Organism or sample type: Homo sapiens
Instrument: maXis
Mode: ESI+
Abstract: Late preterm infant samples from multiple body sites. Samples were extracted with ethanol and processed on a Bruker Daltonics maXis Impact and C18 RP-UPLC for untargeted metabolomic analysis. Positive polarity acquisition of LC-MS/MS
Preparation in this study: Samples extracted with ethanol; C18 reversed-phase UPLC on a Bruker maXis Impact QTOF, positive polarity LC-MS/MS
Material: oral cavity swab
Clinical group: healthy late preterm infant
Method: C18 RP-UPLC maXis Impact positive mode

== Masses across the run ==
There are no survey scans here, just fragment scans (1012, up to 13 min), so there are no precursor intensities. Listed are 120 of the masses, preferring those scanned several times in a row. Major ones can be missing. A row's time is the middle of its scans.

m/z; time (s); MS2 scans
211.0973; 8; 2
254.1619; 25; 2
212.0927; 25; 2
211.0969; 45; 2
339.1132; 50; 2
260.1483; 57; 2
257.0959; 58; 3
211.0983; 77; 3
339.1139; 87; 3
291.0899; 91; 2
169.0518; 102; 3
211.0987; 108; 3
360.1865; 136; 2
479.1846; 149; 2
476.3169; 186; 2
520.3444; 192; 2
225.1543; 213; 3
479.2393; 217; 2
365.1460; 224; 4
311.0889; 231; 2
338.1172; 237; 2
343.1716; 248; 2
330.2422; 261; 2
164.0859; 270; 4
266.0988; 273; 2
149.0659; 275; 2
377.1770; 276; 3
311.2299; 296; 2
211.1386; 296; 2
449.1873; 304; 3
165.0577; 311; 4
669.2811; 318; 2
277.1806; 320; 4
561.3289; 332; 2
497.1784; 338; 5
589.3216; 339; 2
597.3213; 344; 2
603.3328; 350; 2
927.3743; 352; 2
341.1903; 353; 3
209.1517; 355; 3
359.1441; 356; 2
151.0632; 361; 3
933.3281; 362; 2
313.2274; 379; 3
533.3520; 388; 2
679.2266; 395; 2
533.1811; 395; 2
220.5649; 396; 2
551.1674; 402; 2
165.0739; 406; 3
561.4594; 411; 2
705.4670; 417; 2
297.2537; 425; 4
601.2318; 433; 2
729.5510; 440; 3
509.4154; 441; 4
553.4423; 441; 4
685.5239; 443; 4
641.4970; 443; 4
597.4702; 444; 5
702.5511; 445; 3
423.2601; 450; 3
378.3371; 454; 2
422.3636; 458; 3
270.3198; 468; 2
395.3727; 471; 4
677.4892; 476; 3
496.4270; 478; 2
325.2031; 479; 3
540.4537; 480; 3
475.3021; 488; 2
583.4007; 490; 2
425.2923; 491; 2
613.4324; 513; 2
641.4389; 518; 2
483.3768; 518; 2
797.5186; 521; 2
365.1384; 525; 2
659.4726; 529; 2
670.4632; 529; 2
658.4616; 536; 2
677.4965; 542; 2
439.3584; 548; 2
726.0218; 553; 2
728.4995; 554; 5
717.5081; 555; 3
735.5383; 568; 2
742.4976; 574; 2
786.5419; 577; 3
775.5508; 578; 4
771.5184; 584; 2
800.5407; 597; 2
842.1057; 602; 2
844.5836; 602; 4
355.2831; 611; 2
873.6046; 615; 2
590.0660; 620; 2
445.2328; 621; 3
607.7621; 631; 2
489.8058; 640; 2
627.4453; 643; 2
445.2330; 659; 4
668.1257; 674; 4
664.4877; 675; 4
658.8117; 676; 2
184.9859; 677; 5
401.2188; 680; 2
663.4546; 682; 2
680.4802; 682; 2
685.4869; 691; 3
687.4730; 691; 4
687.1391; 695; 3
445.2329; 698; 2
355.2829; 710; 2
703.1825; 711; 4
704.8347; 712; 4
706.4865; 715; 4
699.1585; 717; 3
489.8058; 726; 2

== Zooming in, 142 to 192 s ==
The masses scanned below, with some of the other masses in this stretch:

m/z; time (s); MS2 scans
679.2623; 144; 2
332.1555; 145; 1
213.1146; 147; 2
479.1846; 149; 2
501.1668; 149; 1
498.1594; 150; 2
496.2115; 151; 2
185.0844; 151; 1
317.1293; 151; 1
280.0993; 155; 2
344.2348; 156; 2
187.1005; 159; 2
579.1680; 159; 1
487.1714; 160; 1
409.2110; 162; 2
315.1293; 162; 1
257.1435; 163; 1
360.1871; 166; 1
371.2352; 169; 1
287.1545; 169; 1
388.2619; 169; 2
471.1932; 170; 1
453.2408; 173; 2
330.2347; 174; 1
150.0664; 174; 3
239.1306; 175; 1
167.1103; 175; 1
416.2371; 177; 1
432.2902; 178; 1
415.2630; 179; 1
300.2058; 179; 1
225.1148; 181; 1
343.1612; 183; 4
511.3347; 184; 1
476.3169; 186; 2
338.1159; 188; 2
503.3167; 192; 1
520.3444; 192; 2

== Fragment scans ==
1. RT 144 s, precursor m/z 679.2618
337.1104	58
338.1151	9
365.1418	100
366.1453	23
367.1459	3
Tentative formulas, best first: C33H43O15+ 0.35.

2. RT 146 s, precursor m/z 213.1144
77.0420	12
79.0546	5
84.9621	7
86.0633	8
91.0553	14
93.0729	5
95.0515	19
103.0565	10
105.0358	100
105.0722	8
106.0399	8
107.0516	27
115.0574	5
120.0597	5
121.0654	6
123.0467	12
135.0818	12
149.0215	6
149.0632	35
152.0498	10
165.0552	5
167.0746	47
Composition C11H17O4+; not identified further. A better scan would help confirm this. Much of the strong signal is not assigned to this ion.

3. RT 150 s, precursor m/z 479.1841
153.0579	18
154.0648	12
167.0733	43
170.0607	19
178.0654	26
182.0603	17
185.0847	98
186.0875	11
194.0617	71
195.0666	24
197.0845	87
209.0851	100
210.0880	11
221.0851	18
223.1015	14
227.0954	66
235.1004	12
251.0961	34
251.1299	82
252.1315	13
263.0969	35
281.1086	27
Best ion formula, uncertain: C22H32NaO10+. This spectrum alone may not be enough to confirm it. Much of the strong signal is not assigned to this ion.

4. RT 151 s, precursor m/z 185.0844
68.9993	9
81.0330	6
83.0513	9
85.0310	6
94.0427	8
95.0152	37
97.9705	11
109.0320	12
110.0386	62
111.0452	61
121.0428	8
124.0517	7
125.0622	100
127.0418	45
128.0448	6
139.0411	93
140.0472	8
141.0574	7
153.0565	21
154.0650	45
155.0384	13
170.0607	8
Mass differences fit C2H6O to 139.0411, C2H4O2 to 125.0622.

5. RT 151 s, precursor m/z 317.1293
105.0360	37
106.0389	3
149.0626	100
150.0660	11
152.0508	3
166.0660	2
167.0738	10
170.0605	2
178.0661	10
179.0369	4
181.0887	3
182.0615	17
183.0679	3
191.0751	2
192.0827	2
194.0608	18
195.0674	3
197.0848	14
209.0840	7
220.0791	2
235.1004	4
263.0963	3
Best ion formula, uncertain: C18H19O5+. What was isolated is the M+2 isotope of that ion.

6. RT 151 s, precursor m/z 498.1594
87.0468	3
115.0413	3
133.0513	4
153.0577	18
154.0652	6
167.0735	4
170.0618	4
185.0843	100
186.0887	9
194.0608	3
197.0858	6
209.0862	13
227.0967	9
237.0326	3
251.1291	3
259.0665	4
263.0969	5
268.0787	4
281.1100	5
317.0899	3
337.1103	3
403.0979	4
Tentative formulas, best first: C26H28NO7S+ 0.20.

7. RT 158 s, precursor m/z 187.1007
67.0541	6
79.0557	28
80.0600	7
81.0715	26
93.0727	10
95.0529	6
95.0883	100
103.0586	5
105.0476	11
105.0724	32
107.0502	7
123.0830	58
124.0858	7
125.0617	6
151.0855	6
Small ions: 125.0617 C7H9O2+, 81.0715 C6H9+, 79.0557 C6H7+.

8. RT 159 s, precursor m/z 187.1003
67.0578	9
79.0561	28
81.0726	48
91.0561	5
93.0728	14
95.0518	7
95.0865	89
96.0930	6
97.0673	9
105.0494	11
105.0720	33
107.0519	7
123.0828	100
Mass differences fit CH2O2 + H2O to 123.0828. Small ions: 95.0865 C7H11+, 79.0561 C6H7+.

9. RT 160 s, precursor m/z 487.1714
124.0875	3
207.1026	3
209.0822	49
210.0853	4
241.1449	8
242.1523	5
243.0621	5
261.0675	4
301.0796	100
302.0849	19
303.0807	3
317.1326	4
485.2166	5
Tentative formulas, best first: C24H27N2O9+ 0.09.

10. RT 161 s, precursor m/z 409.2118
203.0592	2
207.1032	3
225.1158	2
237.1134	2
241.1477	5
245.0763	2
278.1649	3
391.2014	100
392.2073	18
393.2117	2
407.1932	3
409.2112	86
Mass differences fit H2O to 391.2014. Tentative formulas, best first: C22H30N2NaO4+ 0.09.

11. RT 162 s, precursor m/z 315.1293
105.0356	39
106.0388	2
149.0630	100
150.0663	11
Tentative formulas, best first: C16H19N4OS+ 0.17.

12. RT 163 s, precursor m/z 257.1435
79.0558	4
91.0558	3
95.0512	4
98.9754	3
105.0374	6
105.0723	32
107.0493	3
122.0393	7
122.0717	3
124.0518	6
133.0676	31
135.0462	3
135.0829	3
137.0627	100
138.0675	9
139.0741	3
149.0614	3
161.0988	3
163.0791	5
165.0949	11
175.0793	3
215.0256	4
Tentative formulas, best first: C11H21N4OS+ 0.20.

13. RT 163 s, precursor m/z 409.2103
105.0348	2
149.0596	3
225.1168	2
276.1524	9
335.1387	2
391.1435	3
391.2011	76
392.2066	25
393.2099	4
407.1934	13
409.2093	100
Mass differences fit H2O to 391.2011. Best ion formula, uncertain: C22H30N2NaO4+. This ion alone may not settle the call.

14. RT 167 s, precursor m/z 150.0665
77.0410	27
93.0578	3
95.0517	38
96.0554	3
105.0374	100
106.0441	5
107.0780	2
Likely formula C7H7N3O ([M+H]+, ion C7H8N3O+). Much of the strong signal is not assigned to this ion.

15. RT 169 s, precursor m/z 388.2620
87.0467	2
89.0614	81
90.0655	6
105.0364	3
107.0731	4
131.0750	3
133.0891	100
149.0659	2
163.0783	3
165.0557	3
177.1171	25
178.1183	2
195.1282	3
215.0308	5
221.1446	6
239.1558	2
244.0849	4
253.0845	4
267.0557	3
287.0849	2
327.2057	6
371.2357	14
Mass differences fit NH3 to 371.2357. Small ions: 89.0614 C4H9O2+.

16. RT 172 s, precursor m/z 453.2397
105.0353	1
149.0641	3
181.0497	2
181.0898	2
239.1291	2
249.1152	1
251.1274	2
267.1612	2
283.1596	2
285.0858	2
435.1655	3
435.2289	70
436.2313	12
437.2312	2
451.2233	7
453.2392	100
Mass differences fit H2O to 435.2289. Tentative formulas, best first: C26H33N2O5+ 0.77. Top candidate: [M+H]+ of C26H32N2O5.

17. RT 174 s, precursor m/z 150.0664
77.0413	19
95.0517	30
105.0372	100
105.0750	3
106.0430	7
Likely formula C7H7N3O ([M+H]+, ion C7H8N3O+). Much of the strong signal is not assigned to this ion.

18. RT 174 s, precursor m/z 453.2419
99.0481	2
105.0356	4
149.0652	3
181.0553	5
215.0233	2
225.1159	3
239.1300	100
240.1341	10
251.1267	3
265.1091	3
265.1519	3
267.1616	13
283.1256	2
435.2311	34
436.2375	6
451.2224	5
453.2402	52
Mass differences fit H2O to 435.2311. Tentative formulas, best first: C23H37N2O5S+ 0.26.

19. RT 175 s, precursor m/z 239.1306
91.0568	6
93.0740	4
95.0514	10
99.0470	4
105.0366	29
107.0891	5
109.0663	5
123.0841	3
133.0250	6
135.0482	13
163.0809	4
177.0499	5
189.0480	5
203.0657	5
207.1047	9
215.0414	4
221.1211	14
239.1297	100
Mass differences fit H2O to 221.1211, CH4O to 207.1047, C5H8O4 to 107.0891, C6H10O4 to 93.0740. Composition C13H19O4+; not identified further. A better scan would help confirm this.

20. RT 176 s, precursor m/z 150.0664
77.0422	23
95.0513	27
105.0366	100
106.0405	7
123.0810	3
Likely formula C7H7N3O ([M+H]+, ion C7H8N3O+). Much of the strong signal is not assigned to this ion.

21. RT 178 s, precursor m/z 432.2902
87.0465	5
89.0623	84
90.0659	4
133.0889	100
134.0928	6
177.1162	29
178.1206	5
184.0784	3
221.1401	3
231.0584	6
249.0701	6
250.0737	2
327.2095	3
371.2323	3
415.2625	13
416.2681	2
Mass differences fit NH3 to 415.2625. Best ion formula, uncertain: C24H38N3O4+. A better scan would help confirm this.

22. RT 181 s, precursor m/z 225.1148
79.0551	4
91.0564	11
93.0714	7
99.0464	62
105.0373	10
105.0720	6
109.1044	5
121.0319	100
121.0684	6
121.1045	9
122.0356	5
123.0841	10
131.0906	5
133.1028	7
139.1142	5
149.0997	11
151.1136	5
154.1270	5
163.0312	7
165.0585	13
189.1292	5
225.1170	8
Small ions: 151.1136 C10H15O+, 93.0714 C7H9+.

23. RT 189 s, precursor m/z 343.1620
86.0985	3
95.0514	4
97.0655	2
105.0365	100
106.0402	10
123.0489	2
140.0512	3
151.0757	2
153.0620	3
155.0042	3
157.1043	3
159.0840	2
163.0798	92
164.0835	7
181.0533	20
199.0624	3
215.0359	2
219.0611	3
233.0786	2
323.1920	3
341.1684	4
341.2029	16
Best ion formula, uncertain: C19H23N2O4+. A better scan would help confirm this. Much of the strong signal is not assigned to this ion.

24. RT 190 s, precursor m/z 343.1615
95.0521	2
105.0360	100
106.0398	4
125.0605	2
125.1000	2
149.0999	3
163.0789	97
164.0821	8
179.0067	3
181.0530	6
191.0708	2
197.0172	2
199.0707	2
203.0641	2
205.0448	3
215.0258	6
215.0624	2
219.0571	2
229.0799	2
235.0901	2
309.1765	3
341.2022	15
Best ion formula, uncertain: C19H23N2O4+. A better scan would help confirm this. Much of the strong signal is not assigned to this ion.

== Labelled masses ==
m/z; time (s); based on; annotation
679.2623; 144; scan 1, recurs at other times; unknown (perhaps background, or a peak's tail)
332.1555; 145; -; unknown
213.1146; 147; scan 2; probably C11H17O4+ (the spectrum may be mixed)
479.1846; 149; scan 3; tentatively C22H32NaO10+ (the spectrum may be mixed)
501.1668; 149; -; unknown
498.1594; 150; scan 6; unknown
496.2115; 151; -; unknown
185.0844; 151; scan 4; unknown
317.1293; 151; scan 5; perhaps an isotope peak of C18H19O5+
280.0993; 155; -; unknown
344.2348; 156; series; likely a PEG-type polymer or detergent, one of a series 44.026 Da apart in neutral mass
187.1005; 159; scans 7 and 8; unknown
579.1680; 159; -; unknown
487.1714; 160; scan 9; unknown
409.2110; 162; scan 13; tentatively C22H30N2NaO4+
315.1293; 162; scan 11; unknown
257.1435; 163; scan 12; unknown
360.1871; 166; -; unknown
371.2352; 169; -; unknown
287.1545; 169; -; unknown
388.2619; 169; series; likely a PEG-type polymer or detergent, one of a series 44.026 Da apart in neutral mass
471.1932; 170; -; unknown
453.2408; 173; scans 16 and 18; unknown
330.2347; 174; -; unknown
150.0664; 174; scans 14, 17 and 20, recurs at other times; probably C7H7N3O [M+H]+ (the spectrum may be mixed) (perhaps background, or a peak's tail)
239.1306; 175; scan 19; probably C13H19O4+
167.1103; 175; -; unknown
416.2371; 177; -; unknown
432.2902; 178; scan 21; tentatively C24H38N3O4+
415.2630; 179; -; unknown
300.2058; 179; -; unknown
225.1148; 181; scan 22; unknown
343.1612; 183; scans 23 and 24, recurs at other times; tentatively C19H23N2O4+ (the spectrum may be mixed) (perhaps background, or a peak's tail)
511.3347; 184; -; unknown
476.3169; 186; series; likely a PEG-type polymer or detergent, one of a series 44.026 Da apart in neutral mass
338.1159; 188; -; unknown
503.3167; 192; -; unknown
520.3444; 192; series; likely a PEG-type polymer or detergent, one of a series 44.026 Da apart in neutral mass